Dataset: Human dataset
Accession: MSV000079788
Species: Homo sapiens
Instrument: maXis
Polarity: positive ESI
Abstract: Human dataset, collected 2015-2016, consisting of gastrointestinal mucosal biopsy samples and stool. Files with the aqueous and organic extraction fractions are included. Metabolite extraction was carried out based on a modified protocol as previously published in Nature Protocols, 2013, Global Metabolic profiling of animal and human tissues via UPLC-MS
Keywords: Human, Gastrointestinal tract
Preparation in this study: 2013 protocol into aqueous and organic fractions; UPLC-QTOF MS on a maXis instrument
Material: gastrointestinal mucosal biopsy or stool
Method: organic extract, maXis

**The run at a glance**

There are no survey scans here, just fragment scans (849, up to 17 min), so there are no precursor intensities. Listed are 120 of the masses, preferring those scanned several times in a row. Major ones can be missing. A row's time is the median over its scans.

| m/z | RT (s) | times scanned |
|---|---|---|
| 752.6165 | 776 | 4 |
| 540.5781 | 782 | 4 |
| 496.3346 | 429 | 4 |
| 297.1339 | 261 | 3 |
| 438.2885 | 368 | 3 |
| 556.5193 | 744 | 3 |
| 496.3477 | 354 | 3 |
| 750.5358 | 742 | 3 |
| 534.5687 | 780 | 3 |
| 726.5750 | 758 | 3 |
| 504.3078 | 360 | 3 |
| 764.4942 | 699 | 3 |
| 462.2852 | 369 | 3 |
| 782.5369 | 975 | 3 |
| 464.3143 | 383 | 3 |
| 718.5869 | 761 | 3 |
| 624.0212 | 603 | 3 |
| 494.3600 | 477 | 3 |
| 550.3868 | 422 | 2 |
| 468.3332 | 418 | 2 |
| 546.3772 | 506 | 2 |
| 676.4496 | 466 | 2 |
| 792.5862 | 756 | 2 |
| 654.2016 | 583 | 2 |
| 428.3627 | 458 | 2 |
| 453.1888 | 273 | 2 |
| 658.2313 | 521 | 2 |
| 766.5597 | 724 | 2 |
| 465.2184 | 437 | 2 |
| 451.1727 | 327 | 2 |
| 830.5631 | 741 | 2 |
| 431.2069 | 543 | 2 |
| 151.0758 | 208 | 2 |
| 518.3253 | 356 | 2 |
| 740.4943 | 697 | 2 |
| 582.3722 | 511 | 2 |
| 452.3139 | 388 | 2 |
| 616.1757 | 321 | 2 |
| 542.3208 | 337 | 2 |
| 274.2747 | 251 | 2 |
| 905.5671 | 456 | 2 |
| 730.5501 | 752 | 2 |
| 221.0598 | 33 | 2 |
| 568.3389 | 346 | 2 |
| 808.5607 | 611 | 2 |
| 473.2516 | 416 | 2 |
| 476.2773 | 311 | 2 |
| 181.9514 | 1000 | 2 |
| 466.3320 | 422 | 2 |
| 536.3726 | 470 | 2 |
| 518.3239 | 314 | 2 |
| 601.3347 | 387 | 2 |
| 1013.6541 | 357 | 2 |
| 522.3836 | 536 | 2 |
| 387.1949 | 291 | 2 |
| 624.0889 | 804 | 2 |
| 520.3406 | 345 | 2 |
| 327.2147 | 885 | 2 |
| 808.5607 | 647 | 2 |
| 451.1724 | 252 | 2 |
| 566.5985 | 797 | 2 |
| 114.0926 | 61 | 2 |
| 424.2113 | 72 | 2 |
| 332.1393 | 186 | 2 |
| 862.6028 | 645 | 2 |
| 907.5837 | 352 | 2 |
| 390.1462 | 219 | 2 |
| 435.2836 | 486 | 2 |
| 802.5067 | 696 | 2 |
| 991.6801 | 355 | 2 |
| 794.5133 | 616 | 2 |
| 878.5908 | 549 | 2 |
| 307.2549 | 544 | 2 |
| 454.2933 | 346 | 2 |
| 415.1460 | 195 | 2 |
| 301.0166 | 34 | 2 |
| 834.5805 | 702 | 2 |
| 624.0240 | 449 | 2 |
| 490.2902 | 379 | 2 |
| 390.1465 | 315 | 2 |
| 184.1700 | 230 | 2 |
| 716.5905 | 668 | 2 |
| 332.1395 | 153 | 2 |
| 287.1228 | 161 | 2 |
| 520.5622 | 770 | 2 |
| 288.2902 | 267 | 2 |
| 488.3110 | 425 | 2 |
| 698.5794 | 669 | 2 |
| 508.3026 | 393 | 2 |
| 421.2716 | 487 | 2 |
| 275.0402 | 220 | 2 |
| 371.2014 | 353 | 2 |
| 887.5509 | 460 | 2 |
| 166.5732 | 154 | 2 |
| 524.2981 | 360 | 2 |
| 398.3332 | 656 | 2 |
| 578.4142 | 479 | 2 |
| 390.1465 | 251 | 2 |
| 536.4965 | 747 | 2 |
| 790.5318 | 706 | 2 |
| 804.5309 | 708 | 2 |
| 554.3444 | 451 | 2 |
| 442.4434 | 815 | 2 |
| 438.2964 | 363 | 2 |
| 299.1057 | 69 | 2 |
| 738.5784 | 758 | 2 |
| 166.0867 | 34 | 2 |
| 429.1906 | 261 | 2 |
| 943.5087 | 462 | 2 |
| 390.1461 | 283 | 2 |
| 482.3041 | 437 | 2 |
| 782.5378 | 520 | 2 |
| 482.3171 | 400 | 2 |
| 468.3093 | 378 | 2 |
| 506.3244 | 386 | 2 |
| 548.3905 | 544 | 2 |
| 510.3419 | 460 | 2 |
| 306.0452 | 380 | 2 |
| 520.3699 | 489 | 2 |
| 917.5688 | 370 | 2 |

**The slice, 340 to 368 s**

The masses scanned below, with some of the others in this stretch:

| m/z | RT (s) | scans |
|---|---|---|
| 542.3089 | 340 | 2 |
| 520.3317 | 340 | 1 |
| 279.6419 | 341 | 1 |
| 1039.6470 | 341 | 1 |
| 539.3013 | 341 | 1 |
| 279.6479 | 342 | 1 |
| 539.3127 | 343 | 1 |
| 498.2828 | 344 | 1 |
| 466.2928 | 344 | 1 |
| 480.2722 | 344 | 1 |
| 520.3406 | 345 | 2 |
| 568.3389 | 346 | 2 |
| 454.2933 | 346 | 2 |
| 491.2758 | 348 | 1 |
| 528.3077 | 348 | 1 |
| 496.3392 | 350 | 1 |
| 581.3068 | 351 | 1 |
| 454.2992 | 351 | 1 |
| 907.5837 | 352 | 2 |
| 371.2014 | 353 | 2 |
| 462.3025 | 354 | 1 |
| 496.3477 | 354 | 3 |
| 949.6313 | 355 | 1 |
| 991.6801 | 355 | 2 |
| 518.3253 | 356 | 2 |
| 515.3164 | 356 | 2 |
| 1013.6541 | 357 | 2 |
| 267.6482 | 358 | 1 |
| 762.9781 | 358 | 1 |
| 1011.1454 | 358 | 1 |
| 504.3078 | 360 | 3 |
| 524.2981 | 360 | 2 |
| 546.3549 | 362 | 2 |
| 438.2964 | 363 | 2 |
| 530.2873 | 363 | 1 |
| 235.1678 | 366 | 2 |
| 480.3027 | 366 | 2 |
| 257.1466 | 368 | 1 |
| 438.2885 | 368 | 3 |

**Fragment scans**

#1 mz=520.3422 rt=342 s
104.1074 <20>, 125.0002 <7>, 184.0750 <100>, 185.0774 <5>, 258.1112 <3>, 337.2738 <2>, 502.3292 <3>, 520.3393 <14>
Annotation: [M+H]+ of LPC 18:2, C26H50NO7P (rule-based lipid annotation).
Assigned peaks: 520.3393 C26H51NO7P+ precursor; 125.0002 C2H6O4P+; 104.1074 C5H14NO+

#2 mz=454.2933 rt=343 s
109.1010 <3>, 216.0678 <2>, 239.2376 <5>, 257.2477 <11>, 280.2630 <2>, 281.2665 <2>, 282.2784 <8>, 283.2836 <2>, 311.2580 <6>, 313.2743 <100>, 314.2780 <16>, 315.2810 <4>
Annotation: LPE 16:0, C21H44NO7P, [M+H]+; lysophosphatidylethanolamine by its class-specific fragments.
Assigned peaks: 313.2743 C19H37O3+; 311.2580 C19H35O3+; 282.2784 C18H36NO+; 257.2477 C16H33O2+; 239.2376 C16H31O+

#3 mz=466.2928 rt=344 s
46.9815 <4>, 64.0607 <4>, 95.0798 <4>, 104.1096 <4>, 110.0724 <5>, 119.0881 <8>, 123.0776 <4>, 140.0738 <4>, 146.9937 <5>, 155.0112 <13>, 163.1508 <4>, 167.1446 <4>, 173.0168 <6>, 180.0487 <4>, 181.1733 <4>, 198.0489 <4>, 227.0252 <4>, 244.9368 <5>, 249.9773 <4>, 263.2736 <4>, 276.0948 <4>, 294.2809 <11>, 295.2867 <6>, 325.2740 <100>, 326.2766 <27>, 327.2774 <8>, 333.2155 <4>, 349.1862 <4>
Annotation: [M+H]+ of LPE 17:1, C22H44NO7P (rule-based lipid annotation). The chain is known only by its carbons and double bonds.
Assigned peaks: 325.2740 C20H37O3+; 294.2809 C19H36NO+; 263.2736 C19H35+; 167.1446 C11H19O+

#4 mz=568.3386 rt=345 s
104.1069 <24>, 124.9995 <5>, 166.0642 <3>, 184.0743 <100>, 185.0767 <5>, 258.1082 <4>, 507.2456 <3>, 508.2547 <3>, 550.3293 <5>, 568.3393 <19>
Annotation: Fragments are those of a lysophosphatidylcholine. Mass fits LPC 22:6, C30H50NO7P, as [M+H]+.
Assigned peaks: 568.3393 C30H51NO7P+ precursor; 550.3293 C30H49NO6P+ (loss of H2O); 258.1082 C8H21NO6P+; 124.9995 C2H6O4P+; 104.1069 C5H14NO+

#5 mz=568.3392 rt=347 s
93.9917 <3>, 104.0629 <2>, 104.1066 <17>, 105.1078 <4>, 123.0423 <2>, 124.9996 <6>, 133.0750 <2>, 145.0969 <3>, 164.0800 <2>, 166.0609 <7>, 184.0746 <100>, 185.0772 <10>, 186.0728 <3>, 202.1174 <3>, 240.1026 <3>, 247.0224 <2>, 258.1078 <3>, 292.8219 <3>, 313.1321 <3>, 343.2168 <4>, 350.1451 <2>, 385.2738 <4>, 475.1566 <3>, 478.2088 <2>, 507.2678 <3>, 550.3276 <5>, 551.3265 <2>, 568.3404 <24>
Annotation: [M+H]+ of LPC 22:6, C30H50NO7P (rule-based lipid annotation).
Assigned peaks: 568.3404 C30H51NO7P+ precursor; 550.3276 C30H49NO6P+ (loss of H2O); 124.9996 C2H6O4P+; 104.1066 C5H14NO+

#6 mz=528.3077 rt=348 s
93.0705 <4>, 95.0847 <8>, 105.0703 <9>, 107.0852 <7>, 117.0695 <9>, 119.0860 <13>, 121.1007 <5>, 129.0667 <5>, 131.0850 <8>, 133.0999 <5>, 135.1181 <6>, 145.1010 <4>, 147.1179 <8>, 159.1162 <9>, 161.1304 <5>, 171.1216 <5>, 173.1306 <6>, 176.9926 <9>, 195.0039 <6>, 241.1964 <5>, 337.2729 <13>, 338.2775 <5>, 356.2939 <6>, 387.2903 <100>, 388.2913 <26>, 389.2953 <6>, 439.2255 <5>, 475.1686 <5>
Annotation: lysophosphatidylethanolamine; LPE 22:5; C27H46NO7P; [M+H]+.
Assigned peaks: 439.2255 C23H36O6P+ (loss of C4H11NO); 387.2903 C25H39O3+; 356.2939 C24H38NO+; 337.2729 C21H37O3+; 241.1964 C18H25+; 195.0039 C5H8O6P+; 159.1162 C12H15+; 147.1179 C11H15+; 145.1010 C11H13+; 135.1181 C10H15+; 133.0999 C10H13+; 131.0850 C10H11+; 121.1007 C9H13+; 119.0860 C9H11+; 117.0695 C9H9+; 107.0852 C8H11+; 105.0703 C8H9+; 95.0847 C7H11+; 93.0705 C7H9+

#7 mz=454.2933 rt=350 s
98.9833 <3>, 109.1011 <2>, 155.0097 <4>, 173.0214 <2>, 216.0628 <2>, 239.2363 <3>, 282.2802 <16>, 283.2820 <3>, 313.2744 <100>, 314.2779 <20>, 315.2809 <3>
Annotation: [M+H]+ of LPE 16:0, C21H44NO7P (rule-based lipid annotation).
Assigned peaks: 313.2744 C19H37O3+; 282.2802 C18H36NO+; 155.0097 C3H8O5P+

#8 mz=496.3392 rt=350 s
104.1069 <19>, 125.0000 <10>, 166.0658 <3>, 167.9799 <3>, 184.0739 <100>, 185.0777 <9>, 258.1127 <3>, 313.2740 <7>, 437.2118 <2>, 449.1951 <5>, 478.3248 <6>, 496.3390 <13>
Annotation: LPC 16:0, C24H50NO7P, [M+H]+; lysophosphatidylcholine by its class-specific fragments.
Assigned peaks: 496.3390 C24H51NO7P+ precursor; 478.3248 C24H49NO6P+ (loss of H2O); 313.2740 C19H37O3+; 125.0000 C2H6O4P+; 104.1069 C5H14NO+

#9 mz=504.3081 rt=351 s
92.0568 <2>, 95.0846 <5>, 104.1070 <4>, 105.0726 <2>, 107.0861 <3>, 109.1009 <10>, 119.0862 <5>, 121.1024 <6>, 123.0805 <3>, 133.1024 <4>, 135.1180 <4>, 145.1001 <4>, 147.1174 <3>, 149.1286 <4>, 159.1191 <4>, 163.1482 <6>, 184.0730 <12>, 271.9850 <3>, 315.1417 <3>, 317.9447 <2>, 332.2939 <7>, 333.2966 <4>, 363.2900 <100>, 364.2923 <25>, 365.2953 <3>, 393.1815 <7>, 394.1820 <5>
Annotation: The ion is C25H47NO7P+. Class: Glycerophospholipids.
Assigned peaks: 363.2900 C23H39O3+; 332.2939 C22H38NO+; 184.0730 C5H15NO4P+; 163.1482 C12H19+; 133.1024 C10H13+; 121.1024 C9H13+; 119.0862 C9H11+; 109.1009 C8H13+; 95.0846 C7H11+

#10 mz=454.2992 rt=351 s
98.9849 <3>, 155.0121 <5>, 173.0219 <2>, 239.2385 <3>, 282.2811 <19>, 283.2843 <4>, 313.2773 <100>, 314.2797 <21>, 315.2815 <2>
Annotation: Tentatively the lipid LPE 16:0 (C21H44NO7P, [M+H]+). Much of the strong signal is not assigned to this ion.

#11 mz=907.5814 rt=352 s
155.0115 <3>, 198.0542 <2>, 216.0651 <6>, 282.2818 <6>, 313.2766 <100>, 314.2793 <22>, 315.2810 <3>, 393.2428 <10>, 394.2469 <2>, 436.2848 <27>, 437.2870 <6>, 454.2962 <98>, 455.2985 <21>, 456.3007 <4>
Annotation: The ion is C42H89N2O14P2+.
Assigned peaks: 282.2818 C18H36NO+

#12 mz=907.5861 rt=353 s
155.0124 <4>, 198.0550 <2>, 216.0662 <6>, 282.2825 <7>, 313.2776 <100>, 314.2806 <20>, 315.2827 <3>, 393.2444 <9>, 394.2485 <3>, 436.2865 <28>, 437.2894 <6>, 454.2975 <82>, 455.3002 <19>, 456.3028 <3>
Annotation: The ion is C42H89N2O14P2+.
Assigned peaks: 216.0662 C12H10NO3+

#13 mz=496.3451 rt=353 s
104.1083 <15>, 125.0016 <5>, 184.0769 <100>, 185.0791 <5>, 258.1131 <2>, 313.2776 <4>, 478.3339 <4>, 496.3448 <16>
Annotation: The ion is C24H51NO7P+.
Assigned peaks: 496.3448 C24H51NO7P+ precursor; 184.0769 C12H10NO+; 104.1083 C5H14NO+

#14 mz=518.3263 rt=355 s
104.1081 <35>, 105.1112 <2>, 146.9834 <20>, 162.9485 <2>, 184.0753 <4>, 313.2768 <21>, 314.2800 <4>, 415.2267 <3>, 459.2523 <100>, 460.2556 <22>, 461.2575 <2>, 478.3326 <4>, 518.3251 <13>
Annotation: [M+Na]+ of LPC 16:0, C24H50NO7P.
Assigned peaks: 518.3251 C24H50NNaO7P+ precursor; 478.3326 C24H49NO6P+ (loss of HNaO); 459.2523 C21H41NaO7P+ (loss of C3H9N); 104.1081 C5H14NO+

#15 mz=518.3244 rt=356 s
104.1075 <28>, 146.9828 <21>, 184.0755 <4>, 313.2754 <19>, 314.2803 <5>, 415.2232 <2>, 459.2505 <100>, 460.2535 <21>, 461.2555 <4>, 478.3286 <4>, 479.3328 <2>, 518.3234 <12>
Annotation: [M+Na]+ of LPC 16:0, C24H50NO7P.
Assigned peaks: 518.3234 C24H50NNaO7P+ precursor; 459.2505 C21H41NaO7P+ (loss of C3H9N); 313.2754 C19H37O3+; 104.1075 C5H14NO+

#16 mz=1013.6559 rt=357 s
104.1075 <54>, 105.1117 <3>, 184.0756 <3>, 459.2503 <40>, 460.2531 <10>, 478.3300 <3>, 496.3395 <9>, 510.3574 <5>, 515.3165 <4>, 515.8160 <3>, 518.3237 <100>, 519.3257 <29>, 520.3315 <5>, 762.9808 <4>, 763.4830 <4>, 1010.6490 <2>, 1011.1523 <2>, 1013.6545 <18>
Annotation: Comes out with scan 14, and the two masses fit one molecule, C24H50NO7P, as [M+Na]+ there and [2M+Na]+ here. The ion is then C48H100N2NaO14P2+.
Assigned peaks: 104.1075 C5H14NO+

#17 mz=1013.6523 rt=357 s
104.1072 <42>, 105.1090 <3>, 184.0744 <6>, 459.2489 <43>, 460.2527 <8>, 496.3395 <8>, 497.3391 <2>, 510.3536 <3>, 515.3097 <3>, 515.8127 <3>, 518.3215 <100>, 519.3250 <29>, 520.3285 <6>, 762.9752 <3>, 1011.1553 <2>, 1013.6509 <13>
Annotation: Comes out with scan 14, and together they fit one molecule, C24H50NO7P, as [M+Na]+ there and [2M+Na]+ here. So this ion is probably C48H100N2NaO14P2+.
Assigned peaks: 104.1072 C5H14NO+

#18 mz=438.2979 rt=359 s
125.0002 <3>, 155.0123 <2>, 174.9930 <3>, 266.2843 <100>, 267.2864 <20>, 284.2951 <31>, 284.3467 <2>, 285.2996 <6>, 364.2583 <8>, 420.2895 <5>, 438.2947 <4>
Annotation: Tentative: LPE O-16:1 (C21H44NO6P, [M+H]+).
Assigned peaks: 438.2947 C21H45NO6P+ precursor; 420.2895 C21H43NO5P+ (loss of H2O); 364.2583 C18H39NO4P+ (loss of C3H6O2); 284.2951 C18H38NO+; 266.2843 C18H36N+

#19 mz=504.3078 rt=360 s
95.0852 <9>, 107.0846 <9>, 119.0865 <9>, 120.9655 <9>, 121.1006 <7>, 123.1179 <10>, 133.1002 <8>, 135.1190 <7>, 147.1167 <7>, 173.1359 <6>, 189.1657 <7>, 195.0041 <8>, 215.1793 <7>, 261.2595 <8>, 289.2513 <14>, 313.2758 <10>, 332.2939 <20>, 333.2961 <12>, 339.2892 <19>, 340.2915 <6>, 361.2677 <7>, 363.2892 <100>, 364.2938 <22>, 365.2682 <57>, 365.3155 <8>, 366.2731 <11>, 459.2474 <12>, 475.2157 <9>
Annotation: Level 3: LPE 20:3 | C25H46NO7P | [M+H]+.
Assigned peaks: 459.2474 C23H40O7P+ (loss of C2H7N); 365.2682 C22H37O4+; 363.2892 C23H39O3+; 339.2892 C21H39O3+; 332.2939 C22H38NO+; 313.2758 C19H37O3+; 289.2513 C20H33O+; 261.2595 C19H33+; 215.1793 C16H23+; 195.0041 C5H8O6P+; 189.1657 C14H21+; 147.1167 C11H15+; 133.1002 C10H13+; 123.1179 C9H15+; 121.1006 C9H13+; 119.0865 C9H11+; 107.0846 C8H11+; 95.0852 C7H11+

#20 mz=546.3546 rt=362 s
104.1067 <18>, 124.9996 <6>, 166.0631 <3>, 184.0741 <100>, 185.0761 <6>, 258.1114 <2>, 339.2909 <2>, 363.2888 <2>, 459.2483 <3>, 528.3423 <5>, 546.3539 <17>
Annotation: LPC 20:3, C28H52NO7P, [M+H]+; lysophosphatidylcholine by its class-specific fragments.
Assigned peaks: 546.3539 C28H53NO7P+ precursor; 528.3423 C28H51NO6P+ (loss of H2O); 124.9996 C2H6O4P+; 104.1067 C5H14NO+

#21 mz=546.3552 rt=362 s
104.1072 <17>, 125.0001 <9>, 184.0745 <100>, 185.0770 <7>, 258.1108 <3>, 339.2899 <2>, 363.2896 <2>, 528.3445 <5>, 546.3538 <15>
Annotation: LPC 20:3, C28H52NO7P, [M+H]+; lysophosphatidylcholine by its class-specific fragments.
Assigned peaks: 546.3538 C28H53NO7P+ precursor; 528.3445 C28H51NO6P+ (loss of H2O); 125.0001 C2H6O4P+; 104.1072 C5H14NO+

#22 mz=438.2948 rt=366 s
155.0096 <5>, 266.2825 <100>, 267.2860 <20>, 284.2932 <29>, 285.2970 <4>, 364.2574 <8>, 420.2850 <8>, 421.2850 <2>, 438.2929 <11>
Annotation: Tentative: LPE O-16:1 (C21H44NO6P, [M+H]+).
Assigned peaks: 438.2929 C21H45NO6P+ precursor; 420.2850 C21H43NO5P+ (loss of H2O); 364.2574 C18H39NO4P+ (loss of C3H6O2); 284.2932 C18H38NO+; 266.2825 C18H36N+; 155.0096 C3H8O5P+

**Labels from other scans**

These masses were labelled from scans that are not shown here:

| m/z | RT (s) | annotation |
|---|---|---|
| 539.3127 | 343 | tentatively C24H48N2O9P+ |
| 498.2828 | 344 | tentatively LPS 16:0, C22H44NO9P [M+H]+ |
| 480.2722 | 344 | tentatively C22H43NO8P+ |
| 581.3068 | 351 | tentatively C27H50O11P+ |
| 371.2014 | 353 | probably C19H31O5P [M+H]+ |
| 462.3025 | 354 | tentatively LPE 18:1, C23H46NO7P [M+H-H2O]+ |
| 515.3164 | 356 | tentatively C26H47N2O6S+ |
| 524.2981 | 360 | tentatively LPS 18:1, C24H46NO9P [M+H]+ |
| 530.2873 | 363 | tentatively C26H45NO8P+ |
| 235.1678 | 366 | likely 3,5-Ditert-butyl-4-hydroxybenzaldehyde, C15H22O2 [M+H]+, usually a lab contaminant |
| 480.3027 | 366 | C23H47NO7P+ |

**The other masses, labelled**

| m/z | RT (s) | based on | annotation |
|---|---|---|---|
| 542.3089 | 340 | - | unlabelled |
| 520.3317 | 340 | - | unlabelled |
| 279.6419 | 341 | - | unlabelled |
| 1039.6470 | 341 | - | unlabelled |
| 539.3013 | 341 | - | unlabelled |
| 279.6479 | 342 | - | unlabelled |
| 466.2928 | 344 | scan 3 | LPE 17:1, C22H44NO7P [M+H]+ |
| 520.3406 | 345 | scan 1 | LPC 18:2, C26H50NO7P [M+H]+ |
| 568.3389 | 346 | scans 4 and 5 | LPC 22:6, C30H50NO7P [M+H]+ |
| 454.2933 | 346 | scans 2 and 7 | LPE 16:0, C21H44NO7P [M+H]+ |
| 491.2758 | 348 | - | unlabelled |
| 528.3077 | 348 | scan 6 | LPE 22:5, C27H46NO7P [M+H]+ |
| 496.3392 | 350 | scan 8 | LPC 16:0, C24H50NO7P [M+H]+ |
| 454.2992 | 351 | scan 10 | tentatively LPE 16:0, C21H44NO7P [M+H]+ (the spectrum may be mixed) |
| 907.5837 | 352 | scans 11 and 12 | C42H89N2O14P2+ |
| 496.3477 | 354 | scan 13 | C24H51NO7P+ |
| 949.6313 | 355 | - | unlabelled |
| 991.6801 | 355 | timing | probably [2M+H]+ of the molecule that gives 518.3253 (LPC 16:0) |
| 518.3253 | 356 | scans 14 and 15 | LPC 16:0, C24H50NO7P [M+Na]+ |
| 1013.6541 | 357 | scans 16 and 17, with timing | probably [2M+Na]+ of the molecule that gives 518.3253 (LPC 16:0) |
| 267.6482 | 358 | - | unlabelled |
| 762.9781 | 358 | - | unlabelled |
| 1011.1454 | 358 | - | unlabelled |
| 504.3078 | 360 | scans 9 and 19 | LPE 20:3, C25H46NO7P [M+H]+ |
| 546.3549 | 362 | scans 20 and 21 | LPC 20:3, C28H52NO7P [M+H]+ |
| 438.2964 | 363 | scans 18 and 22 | tentatively LPE O-16:1 or an isomer, C21H44NO6P [M+H]+ |
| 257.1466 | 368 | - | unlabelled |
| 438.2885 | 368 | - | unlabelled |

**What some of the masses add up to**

- At 356 s, 3 masses probably come from one molecule, LPC 16:0 (C24H50NO7P): 518.3253 [M+Na]+, 991.6801 [2M+H]+ and 1013.6541 [2M+Na]+.